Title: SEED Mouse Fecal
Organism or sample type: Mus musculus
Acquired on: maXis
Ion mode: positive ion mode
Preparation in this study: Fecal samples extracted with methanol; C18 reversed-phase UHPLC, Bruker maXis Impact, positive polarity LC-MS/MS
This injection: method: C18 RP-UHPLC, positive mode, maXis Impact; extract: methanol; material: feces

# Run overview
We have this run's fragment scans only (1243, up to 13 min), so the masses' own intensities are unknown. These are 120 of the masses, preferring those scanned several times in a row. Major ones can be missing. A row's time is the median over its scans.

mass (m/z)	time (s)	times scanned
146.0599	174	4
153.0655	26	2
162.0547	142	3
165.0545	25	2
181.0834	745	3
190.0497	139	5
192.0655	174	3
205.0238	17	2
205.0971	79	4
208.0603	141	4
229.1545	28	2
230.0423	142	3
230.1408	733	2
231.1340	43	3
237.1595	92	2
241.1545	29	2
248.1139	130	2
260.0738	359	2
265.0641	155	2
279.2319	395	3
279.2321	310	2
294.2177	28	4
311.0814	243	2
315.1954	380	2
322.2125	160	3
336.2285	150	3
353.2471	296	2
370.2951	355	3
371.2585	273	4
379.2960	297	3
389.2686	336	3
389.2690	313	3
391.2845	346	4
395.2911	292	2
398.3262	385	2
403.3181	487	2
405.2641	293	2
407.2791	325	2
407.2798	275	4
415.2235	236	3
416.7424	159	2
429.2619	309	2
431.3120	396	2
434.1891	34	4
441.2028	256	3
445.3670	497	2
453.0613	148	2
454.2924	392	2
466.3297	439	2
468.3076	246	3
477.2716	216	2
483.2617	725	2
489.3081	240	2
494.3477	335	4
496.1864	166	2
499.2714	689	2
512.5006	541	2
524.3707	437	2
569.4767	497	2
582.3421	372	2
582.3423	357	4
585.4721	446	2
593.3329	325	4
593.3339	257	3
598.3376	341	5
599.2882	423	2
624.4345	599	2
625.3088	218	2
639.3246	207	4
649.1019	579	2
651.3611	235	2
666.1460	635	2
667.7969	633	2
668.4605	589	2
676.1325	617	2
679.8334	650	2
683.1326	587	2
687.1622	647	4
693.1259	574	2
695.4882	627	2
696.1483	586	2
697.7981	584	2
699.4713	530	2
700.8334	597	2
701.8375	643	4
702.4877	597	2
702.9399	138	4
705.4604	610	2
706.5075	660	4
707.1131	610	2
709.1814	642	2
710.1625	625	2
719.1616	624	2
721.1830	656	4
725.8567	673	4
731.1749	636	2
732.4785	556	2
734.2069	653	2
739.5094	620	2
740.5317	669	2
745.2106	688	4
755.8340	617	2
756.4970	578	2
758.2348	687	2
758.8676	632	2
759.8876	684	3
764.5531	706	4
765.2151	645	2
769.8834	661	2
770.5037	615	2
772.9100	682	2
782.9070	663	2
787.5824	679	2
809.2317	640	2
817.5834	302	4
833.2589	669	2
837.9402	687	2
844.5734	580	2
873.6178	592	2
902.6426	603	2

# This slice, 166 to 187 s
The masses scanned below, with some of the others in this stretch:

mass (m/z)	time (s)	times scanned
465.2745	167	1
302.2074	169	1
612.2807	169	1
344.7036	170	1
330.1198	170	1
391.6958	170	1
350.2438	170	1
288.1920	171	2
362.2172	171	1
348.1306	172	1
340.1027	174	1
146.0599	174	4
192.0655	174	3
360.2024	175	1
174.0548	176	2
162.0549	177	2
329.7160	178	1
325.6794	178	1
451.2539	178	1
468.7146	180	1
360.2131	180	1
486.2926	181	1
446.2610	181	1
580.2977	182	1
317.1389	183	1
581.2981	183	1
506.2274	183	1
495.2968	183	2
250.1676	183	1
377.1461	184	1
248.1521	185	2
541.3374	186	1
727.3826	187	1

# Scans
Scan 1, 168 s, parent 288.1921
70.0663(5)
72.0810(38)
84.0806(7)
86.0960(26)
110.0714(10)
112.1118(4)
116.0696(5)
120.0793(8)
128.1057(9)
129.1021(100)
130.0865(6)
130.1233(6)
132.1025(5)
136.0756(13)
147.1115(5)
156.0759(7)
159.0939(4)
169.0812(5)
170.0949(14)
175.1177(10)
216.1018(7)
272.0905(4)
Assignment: Ion C13H26N3O4+, likely [M+H]+ of C13H25N3O4; structure open.
Peak assignments:
- m/z 72.0810 C4H10N+
- m/z 84.0806 C5H10N+
- m/z 86.0960 C5H12N+
- m/z 110.0714 C5H8N3+
- m/z 116.0696 C5H10NO2+
- m/z 129.1021 C6H13N2O+
- m/z 130.0865 C6H12NO2+
- m/z 130.1233 C7H16NO+
- m/z 132.1025 C6H14NO2+
- m/z 136.0756 C8H10NO+
- m/z 156.0759 C6H10N3O2+

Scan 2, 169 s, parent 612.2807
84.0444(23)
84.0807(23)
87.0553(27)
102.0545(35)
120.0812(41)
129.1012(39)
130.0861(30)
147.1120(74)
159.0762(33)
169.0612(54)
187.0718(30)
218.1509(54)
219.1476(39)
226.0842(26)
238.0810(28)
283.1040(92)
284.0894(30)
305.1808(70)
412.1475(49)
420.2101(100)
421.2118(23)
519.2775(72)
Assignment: Small ions: 159.0762 C6H11N2O3+, 147.1120 C6H15N2O2+, 130.0861 C6H12NO2+, 120.0812 C8H10N+, 102.0545 C4H8NO2+, 87.0553 C3H7N2O+, 84.0807 C5H10N+, 84.0444 C4H6NO+. No formula scored well. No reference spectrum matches.

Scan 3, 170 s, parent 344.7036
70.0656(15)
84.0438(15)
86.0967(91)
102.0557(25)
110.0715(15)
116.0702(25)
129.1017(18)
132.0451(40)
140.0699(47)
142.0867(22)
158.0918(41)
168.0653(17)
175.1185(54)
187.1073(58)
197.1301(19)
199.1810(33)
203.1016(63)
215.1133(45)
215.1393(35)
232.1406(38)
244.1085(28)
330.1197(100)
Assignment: Small ions: 142.0867 C7H12NO2+, 116.0702 C5H10NO2+, 86.0967 C5H12N+, 84.0438 C4H6NO+, 70.0656 C4H8N+. No formula scored well. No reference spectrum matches.

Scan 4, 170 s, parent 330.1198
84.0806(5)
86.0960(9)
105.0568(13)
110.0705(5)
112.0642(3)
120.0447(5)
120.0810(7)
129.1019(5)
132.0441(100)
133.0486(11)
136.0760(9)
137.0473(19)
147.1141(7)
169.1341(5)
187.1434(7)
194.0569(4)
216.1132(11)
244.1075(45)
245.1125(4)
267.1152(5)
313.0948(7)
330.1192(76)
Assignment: Ion C15H16N5O4+, likely [M+H]+ of C15H15N5O4; structure open. This scan alone may not settle the call.
Peak assignments:
- m/z 84.0806 C5H10N+
- m/z 105.0568 C7H7N+•
- m/z 110.0705 C5H8N3+
- m/z 120.0447 C7H6NO+
- m/z 120.0810 C8H10N+
- m/z 132.0441 C8H6NO+
- m/z 136.0760 C8H10NO+
- m/z 137.0473 C7H7NO2+•
- m/z 216.1132 C12H14N3O+
- m/z 244.1075 C13H14N3O2+ loss of C2H2N2O2
- m/z 330.1192 C15H16N5O4+ (precursor)

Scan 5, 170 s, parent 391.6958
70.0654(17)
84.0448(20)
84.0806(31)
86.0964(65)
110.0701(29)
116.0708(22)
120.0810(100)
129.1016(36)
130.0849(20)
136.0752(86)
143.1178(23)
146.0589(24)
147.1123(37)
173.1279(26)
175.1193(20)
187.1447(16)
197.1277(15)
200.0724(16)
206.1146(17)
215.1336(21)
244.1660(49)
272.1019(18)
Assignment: Small ions: 147.1123 C6H15N2O2+, 143.1178 C7H15N2O+, 120.0810 C8H10N+, 116.0708 C5H10NO2+, 86.0964 C5H12N+, 84.0806 C5H10N+, 84.0448 C4H6NO+, 70.0654 C4H8N+. No formula scored well. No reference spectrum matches.

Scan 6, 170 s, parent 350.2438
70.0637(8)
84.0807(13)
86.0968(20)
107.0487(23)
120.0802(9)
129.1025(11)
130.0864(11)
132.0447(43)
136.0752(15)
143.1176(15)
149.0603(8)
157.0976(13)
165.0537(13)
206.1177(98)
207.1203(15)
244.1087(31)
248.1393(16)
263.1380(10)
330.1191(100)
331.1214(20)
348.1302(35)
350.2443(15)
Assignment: Ion C19H32N3O3+, likely [M+H]+ of C19H31N3O3; structure open. This scan alone may not settle the call.
Peak assignments:
- m/z 84.0807 C5H10N+
- m/z 86.0968 C5H12N+
- m/z 107.0487 C7H7O+
- m/z 120.0802 C8H10N+
- m/z 129.1025 C6H13N2O+
- m/z 130.0864 C6H12NO2+
- m/z 132.0447 C8H6NO+
- m/z 136.0752 C8H10NO+
- m/z 143.1176 C7H15N2O+
- m/z 149.0603 C9H9O2+
- m/z 157.0976 C7H13N2O2+
- m/z 165.0537 C9H9O3+
- m/z 206.1177 C12H16NO2+
- m/z 248.1393 C13H18N3O2+
- m/z 263.1380 C14H19N2O3+ loss of C5H13N
- m/z 350.2443 C19H32N3O3+ (precursor)
Chance of each structure for C19H31N3O3 [M+H]+:
- CCC(=O)NCCCCNCCCNC(=O)CCc1ccc(O)cc1 (in silico), p=11%
- not listed, p=89%

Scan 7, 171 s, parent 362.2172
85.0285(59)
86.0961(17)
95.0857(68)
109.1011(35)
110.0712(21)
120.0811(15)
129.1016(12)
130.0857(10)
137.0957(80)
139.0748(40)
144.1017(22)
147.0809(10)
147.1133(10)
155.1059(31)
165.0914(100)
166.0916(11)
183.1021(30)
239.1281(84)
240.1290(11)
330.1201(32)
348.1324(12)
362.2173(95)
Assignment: Probably CAR 10:1;O3, C17H31NO7, as [M+H]+.
Peak assignments:
- m/z 85.0285 C4H5O2+
- m/z 86.0961 C5H12N+
- m/z 95.0857 C7H11+
- m/z 109.1011 C8H13+
- m/z 120.0811 C8H10N+
- m/z 130.0857 C6H12NO2+
- m/z 137.0957 C9H13O+
- m/z 139.0748 C8H11O2+
- m/z 144.1017 C7H14NO2+
- m/z 147.0809 C10H11O+
- m/z 155.1059 C9H15O2+
- m/z 165.0914 C10H13O2+
- m/z 183.1021 C10H15O3+
- m/z 362.2173 C17H32NO7+ (precursor)

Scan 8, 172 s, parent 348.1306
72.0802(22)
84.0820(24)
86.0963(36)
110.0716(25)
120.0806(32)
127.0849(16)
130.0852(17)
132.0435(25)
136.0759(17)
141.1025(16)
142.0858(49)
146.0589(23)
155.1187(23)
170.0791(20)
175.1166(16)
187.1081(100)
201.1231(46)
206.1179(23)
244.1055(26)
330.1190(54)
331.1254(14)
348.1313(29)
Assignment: Tentative composition C15H18N5O5+. This ion alone may not settle the call.
Peak assignments:
- m/z 72.0802 C4H10N+
- m/z 86.0963 C5H12N+
- m/z 110.0716 C5H8N3+
- m/z 120.0806 C8H10N+
- m/z 130.0852 C6H12NO2+
- m/z 132.0435 C8H6NO+
- m/z 136.0759 C8H10NO+
- m/z 141.1025 C7H13N2O+
- m/z 142.0858 C7H12NO2+
- m/z 170.0791 C6H10N4O2+•
- m/z 206.1179 C12H16NO2+
- m/z 330.1190 C15H16N5O4+ loss of H2O
- m/z 348.1313 C15H18N5O5+ (precursor)

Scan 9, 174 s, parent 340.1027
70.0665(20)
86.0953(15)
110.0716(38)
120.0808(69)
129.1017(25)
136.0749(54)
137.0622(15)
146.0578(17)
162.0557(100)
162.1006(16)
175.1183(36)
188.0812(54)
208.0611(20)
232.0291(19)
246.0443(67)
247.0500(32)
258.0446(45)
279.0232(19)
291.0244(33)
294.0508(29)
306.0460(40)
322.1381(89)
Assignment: Composition C15H18NO8+; not identified further. This scan alone may not settle the call. Much of the strong signal is not assigned to this ion.

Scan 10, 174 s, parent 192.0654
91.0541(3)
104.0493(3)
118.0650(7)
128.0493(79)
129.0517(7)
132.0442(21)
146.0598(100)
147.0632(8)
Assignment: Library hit: (2-oxo-2,3-dihydro-1H-indol-3-yl)acetic acid; C10H9NO3; [M+H]+; c12ccccc1NC(=O)C2CC(=O)O.
Peak assignments:
- m/z 91.0541 C7H7+ benzyl/tropylium
- m/z 104.0493 C7H6N+ loss of C3H4O3
- m/z 118.0650 C8H8N+ loss of C2H2O3
- m/z 128.0493 C9H6N+ loss of CH2O2 + H2O
- m/z 132.0442 C8H6NO+ from *C1C(=O)Nc2ccccc21
- m/z 146.0598 C9H8NO+ loss of CH2O2

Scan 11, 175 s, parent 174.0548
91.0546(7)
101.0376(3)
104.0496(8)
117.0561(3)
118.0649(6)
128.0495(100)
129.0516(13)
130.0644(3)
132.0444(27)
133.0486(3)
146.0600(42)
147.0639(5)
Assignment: Elutes with scan 10, and the two masses fit one molecule, C10H9NO3, as [M+H]+ there and [M+H-H2O]+ here. The ion is then C10H8NO2+.
Peak assignments:
- m/z 91.0546 C7H7+ loss of C3HNO2
- m/z 101.0376 C8H5+ loss of C2H3NO2
- m/z 104.0496 C7H6N+ loss of C3H2O2
- m/z 118.0649 C8H8N+ loss of C2O2
- m/z 128.0495 C9H6N+ loss of CH2O2
- m/z 132.0444 C8H6NO+ loss of C2H2O
- m/z 146.0600 C9H8NO+ loss of CO

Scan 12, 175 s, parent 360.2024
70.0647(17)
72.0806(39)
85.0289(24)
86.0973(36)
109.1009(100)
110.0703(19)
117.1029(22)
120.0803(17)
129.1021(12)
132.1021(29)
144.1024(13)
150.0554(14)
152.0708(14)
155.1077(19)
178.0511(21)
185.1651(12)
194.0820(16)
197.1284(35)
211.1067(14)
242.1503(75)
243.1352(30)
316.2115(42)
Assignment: Neutral losses: CO2 to 316.2115. Small ions: 152.0708 C8H10NO2+, 144.1024 C7H14NO2+, 132.1021 C6H14NO2+, 129.1021 C6H13N2O+, 120.0803 C8H10N+, 109.1009 C8H13+, 85.0289 C4H5O2+, 72.0806 C4H10N+, 70.0647 C4H8N+. Formula candidates: C17H30NO7+, score 0.36. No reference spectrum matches.

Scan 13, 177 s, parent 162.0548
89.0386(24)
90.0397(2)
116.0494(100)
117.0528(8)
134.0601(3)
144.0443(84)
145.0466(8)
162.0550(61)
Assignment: Composition C9H8NO2+; not identified further. Likely class: Quinolines and derivatives.
Peak assignments:
- m/z 89.0386 C7H5+ loss of C2H3NO2
- m/z 116.0494 C8H6N+ loss of CH2O2
- m/z 144.0443 C9H6NO+ loss of H2O
- m/z 162.0550 C9H8NO2+ (precursor)

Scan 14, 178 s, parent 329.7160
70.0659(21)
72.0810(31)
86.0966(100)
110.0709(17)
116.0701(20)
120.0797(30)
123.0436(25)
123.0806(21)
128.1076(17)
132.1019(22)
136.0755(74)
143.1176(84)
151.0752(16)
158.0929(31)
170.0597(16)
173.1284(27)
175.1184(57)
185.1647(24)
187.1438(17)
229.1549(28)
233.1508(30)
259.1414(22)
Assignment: Small ions: 123.0806 C8H11O+, 116.0701 C5H10NO2+, 110.0709 C5H8N3+, 86.0966 C5H12N+, 72.0810 C4H10N+. No formula scored well. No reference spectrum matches.

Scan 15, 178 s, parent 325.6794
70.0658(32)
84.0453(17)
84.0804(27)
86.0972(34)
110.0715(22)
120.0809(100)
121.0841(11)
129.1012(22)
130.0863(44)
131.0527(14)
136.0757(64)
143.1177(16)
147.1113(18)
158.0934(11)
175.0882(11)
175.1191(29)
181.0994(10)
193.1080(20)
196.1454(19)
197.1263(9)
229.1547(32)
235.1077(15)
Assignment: Small ions: 120.0809 C8H10N+, 84.0804 C5H10N+. No formula scored well. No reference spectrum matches.

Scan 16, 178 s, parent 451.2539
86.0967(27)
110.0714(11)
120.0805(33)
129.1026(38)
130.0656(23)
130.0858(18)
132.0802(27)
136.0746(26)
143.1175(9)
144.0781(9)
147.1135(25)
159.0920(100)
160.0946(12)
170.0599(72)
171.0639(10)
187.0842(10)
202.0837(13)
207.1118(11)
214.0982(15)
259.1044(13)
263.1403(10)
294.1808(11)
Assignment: Small ions: 159.0920 C10H11N2+, 143.1175 C7H15N2O+, 132.0802 C9H10N+, 130.0656 C9H8N+, 129.1026 C6H13N2O+, 120.0805 C8H10N+, 86.0967 C5H12N+. No formula scored well. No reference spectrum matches.

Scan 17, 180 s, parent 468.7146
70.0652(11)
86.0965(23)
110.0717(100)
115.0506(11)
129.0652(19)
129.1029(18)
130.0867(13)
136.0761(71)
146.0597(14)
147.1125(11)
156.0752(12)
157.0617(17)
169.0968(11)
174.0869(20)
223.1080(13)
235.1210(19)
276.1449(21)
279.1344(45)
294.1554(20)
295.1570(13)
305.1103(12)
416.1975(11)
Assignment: Small ions: 174.0869 C6H12N3O3+, 169.0968 C8H13N2O2+, 147.1125 C6H15N2O2+, 136.0761 C8H10NO+, 130.0867 C6H12NO2+, 129.0652 C5H9N2O2+, 86.0965 C5H12N+, 70.0652 C4H8N+. No formula scored well. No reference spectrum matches.

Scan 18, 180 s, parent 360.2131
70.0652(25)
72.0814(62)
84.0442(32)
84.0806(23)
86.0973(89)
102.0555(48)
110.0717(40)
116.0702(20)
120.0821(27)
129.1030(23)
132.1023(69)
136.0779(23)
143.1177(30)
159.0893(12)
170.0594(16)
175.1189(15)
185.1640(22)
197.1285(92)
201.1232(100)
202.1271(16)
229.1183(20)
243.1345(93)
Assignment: Ion C16H30N3O6+, likely [M+H]+ of C16H29N3O6; structure open.
Peak assignments:
- m/z 70.0652 C4H8N+
- m/z 72.0814 C4H10N+
- m/z 84.0442 C4H6NO+
- m/z 84.0806 C5H10N+
- m/z 102.0555 C4H8NO2+
- m/z 110.0717 C5H8N3+
- m/z 116.0702 C5H10NO2+
- m/z 132.1023 C6H14NO2+
- m/z 143.1177 C7H15N2O+
- m/z 170.0594 C11H8NO+
- m/z 185.1640 C10H21N2O+
- m/z 197.1285 C10H17N2O2+
- m/z 201.1232 C9H17N2O3+
- m/z 229.1183 C10H17N2O4+
- m/z 243.1345 C11H19N2O4+
Chance of each structure for C16H29N3O6 [M+H]+:
- Val-Glu-Leu, CC(C)CC(NC(=O)C(CCC(=O)O)NC(=O)C(N)C(C)C)C(=O)O, p=11%
- Glu-Leu-Val, CC(C)CC(NC(=O)C(N)CCC(=O)O)C(=O)NC(C(=O)O)C(C)C, p=6%
- Val-Glu-Ile, CCC(C)C(NC(=O)C(CCC(=O)O)NC(=O)C(N)C(C)C)C(=O)O, p=6%
- Glu-Val-Leu, CC(C)CC(NC(=O)C(NC(=O)C(N)CCC(=O)O)C(C)C)C(=O)O, p=4%
- Glu-Ile-Val, CCC(C)C(NC(=O)C(N)CCC(=O)O)C(=O)NC(C(=O)O)C(C)C, p=3%
- not listed, p=70%

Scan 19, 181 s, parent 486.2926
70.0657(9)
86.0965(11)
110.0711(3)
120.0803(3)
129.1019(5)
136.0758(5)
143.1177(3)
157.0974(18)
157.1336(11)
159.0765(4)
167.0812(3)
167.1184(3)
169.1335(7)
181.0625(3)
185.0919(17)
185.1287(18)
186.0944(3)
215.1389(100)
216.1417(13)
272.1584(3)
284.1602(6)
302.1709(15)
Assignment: Ion C22H40N5O7+, likely [M+H]+ of C22H39N5O7; structure open. Likely class: Polypeptides.
Peak assignments:
- m/z 70.0657 C4H8N+
- m/z 86.0965 C5H12N+
- m/z 129.1019 C6H13N2O+
- m/z 136.0758 C8H10NO+
- m/z 157.0974 C7H13N2O2+
- m/z 157.1336 C8H17N2O+
- m/z 159.0765 C6H11N2O3+
- m/z 169.1335 C9H17N2O+
- m/z 185.0919 C8H13N2O3+
- m/z 185.1287 C9H17N2O2+
- m/z 215.1389 C10H19N2O3+
- m/z 284.1602 C13H22N3O4+
- m/z 302.1709 C13H24N3O5+
Chance of each structure for C22H39N5O7 [M+H]+:
- CC(C)CC(N)C(=O)NC(C)C(=O)NC(CO)C(=O)N1CCCC1C(=O)NC(C(=O)O)C(C)C (in silico), p=9%
- CC(C)CC(NC(=O)C(C)N)C(=O)NC(CO)C(=O)N1CCCC1C(=O)NC(C(=O)O)C(C)C (in silico), p=3%
- not listed, p=88%

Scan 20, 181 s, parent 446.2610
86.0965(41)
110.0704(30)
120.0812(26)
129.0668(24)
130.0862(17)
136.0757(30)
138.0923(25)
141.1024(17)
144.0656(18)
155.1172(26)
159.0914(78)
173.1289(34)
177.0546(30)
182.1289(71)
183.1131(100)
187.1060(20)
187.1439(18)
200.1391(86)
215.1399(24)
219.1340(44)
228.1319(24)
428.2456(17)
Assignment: Ion C19H36N5O7+, likely [M+H]+ of C19H35N5O7; structure open.
Peak assignments:
- m/z 86.0965 C5H12N+
- m/z 110.0704 C5H8N3+
- m/z 120.0812 C8H10N+
- m/z 130.0862 C6H12NO2+
- m/z 136.0757 C8H10NO+
- m/z 141.1024 C7H13N2O+
- m/z 144.0656 C6H10NO3+
- m/z 155.1172 C8H15N2O+
- m/z 159.0914 C10H11N2+
- m/z 173.1289 C8H17N2O2+
- m/z 177.0546 C10H9O3+
- m/z 182.1289 C9H16N3O+
- m/z 183.1131 C9H15N2O2+
- m/z 187.1439 C9H19N2O2+
- m/z 200.1391 C9H18N3O2+
- m/z 219.1340 C9H19N2O4+
Chance of each structure for C19H35N5O7 [M+H]+:
- CC(C)CC(NC(=O)C(CO)NC(=O)C(NC(=O)C(N)CCC(N)=O)C(C)C)C(=O)O (in silico), p=7%
- CCC(C)C(NC(=O)C(CO)NC(=O)C(NC(=O)C(N)CCC(N)=O)C(C)C)C(=O)O (in silico), p=4%
- not listed, p=89%

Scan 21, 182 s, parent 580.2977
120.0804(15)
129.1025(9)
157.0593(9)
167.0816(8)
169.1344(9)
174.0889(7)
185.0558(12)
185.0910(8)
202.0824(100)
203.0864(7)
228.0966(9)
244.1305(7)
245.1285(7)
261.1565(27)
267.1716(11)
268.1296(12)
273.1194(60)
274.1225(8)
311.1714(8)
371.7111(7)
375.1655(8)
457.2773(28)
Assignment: Small ions: 167.0816 C8H11N2O2+, 129.1025 C6H13N2O+, 120.0804 C8H10N+. No formula scored well. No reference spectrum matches.

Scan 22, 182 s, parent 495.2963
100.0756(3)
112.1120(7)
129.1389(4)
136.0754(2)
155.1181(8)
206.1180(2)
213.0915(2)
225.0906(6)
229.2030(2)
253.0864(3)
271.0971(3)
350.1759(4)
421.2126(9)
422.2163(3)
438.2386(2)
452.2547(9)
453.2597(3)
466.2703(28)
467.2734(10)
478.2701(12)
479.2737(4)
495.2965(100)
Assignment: Ion C28H39N4O4+, likely [M+H]+ of C28H38N4O4; structure open.
Peak assignments:
- m/z 100.0756 C5H10NO+
- m/z 112.1120 C7H14N+
- m/z 129.1389 C7H17N2+
- m/z 136.0754 C8H10NO+
- m/z 155.1181 C8H15N2O+
- m/z 206.1180 C12H16NO2+
- m/z 213.0915 C14H13O2+
- m/z 225.0906 C15H13O2+
- m/z 253.0864 C16H13O3+
- m/z 350.1759 C22H24NO3+
- m/z 421.2126 C25H29N2O4+ loss of C3H10N2
- m/z 438.2386 C25H32N3O4+ loss of C3H7N
- m/z 452.2547 C26H34N3O4+ loss of C2H5N
- m/z 466.2703 C27H36N3O4+ loss of CH3N
- m/z 478.2701 C28H36N3O4+ loss of NH3
- m/z 495.2965 C28H39N4O4+ (precursor)
Chance of each structure for C28H38N4O4 [M+H]+:
- O=C1CC2NCCCNCCCCN(CCCN1)C(=O)CCc1ccc(O)c(c1)Oc1ccc2cc1 (in silico), p=17%
- not listed, p=83%

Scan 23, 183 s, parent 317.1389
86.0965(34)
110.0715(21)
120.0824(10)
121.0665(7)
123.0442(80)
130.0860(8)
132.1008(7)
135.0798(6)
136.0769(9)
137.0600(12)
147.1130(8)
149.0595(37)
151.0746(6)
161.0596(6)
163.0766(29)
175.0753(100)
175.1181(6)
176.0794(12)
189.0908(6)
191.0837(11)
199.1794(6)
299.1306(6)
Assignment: Small ions: 137.0600 C8H9O2+, 130.0860 C6H12NO2+, 123.0442 C7H7O2+, 86.0965 C5H12N+. No formula scored well. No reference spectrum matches.

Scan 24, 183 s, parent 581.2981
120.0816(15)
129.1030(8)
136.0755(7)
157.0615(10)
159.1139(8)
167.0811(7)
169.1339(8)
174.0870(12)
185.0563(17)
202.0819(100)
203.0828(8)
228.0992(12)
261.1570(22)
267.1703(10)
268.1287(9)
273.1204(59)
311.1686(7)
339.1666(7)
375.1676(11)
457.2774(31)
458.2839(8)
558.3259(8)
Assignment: Small ions: 174.0870 C6H12N3O3+, 169.1339 C9H17N2O+, 167.0811 C8H11N2O2+, 136.0755 C8H10NO+. No formula scored well. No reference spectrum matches.

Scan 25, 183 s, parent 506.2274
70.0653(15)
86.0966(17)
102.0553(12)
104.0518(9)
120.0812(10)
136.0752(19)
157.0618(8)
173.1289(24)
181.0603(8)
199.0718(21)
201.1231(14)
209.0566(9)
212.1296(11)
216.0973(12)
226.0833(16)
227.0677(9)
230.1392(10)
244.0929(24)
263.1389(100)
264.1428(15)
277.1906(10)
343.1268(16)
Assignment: Small ions: 120.0812 C8H10N+, 102.0553 C4H8NO2+, 86.0966 C5H12N+, 70.0653 C4H8N+. No formula scored well. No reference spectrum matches.

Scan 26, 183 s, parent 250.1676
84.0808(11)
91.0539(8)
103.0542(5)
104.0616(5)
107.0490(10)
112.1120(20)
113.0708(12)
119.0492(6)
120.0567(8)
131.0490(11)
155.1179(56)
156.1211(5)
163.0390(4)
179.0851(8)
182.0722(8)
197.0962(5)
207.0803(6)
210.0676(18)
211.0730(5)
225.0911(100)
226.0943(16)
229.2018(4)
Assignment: Small ions: 155.1179 C8H15N2O+, 113.0708 C5H9N2O+, 112.1120 C7H14N+, 84.0808 C5H10N+. No formula scored well. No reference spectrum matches.

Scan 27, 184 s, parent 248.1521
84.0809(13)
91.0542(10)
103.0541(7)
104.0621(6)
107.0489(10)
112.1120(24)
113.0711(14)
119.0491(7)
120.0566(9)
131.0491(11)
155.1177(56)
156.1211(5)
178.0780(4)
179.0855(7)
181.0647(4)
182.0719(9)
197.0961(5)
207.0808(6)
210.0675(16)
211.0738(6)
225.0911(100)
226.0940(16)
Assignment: Small ions: 155.1177 C8H15N2O+, 113.0711 C5H9N2O+, 112.1120 C7H14N+, 84.0809 C5H10N+. No formula scored well. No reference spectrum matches.

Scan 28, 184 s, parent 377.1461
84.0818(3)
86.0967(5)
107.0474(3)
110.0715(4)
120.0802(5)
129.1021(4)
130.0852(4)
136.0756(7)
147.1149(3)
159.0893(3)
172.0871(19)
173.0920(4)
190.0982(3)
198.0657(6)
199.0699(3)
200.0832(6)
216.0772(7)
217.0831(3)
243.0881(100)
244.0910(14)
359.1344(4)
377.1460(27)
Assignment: Best structure, with high confidence: Riboflavin, Cc1cc2nc3c(=O)[nH]c(=O)nc-3n(CC(O)C(O)C(O)CO)c2cc1C (C17H20N4O6, [M+H]+). Likely class: Pteridines and derivatives.
Peak assignments:
- m/z 86.0967 C5H12N+
- m/z 120.0802 C8H10N+
- m/z 136.0756 C8H10NO+
- m/z 172.0871 C10H10N3+
- m/z 198.0657 C11H8N3O+
- m/z 216.0772 C11H10N3O2+
- m/z 243.0881 C12H11N4O2+ from *n1c2nc(=O)[nH]c(=O)c-2nc2cc(C)c(C)cc21
- m/z 377.1460 C17H21N4O6+ (precursor)
Chance of each structure for C17H20N4O6 [M+H]+:
- Riboflavin, Cc1cc2nc3c(=O)[nH]c(=O)nc-3n(CC(O)C(O)C(O)CO)c2cc1C, p=91%
- not listed, p=9%

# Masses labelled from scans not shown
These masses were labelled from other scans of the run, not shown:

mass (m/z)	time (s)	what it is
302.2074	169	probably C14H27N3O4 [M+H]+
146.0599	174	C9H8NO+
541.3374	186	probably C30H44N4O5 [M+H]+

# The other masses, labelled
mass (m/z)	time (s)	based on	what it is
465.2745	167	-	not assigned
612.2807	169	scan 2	not assigned
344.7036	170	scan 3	not assigned
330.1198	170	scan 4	probably C15H15N5O4 [M+H]+
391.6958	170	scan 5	not assigned
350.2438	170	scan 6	probably C19H31N3O3 [M+H]+
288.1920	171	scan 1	probably C13H25N3O4 [M+H]+
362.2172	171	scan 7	likely CAR 10:1;O3, C17H31NO7 [M+H]+
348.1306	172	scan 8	tentatively C15H18N5O5+
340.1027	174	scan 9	probably C15H18NO8+ (the spectrum may be mixed)
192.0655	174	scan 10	putatively (2-oxo-2,3-dihydro-1H-indol-3-yl)acetic acid, C10H9NO3 [M+H]+
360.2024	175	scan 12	not assigned
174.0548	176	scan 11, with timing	probably [M+H-H2O]+ of the molecule that gives 192.0655 (putatively (2-oxo-2,3-dihydro-1H-indol-3-yl)acetic acid)
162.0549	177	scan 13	C9H8NO2+
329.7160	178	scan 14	not assigned
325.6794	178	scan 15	not assigned
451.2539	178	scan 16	not assigned
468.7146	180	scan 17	not assigned
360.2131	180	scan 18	probably C16H29N3O6 [M+H]+
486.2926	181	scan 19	probably C22H39N5O7 [M+H]+
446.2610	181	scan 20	probably C19H35N5O7 [M+H]+
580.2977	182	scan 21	not assigned
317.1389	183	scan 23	not assigned
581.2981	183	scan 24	not assigned
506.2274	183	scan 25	not assigned
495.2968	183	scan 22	probably C28H38N4O4 [M+H]+
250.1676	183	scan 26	not assigned
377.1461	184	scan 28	Riboflavin, C17H20N4O6 [M+H]+
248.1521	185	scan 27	not assigned
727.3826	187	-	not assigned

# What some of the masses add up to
- At 174 s, 2 masses probably come from one molecule, putatively (2-oxo-2,3-dihydro-1H-indol-3-yl)acetic acid (C10H9NO3): 192.0655 [M+H]+ and 174.0548 [M+H-H2O]+.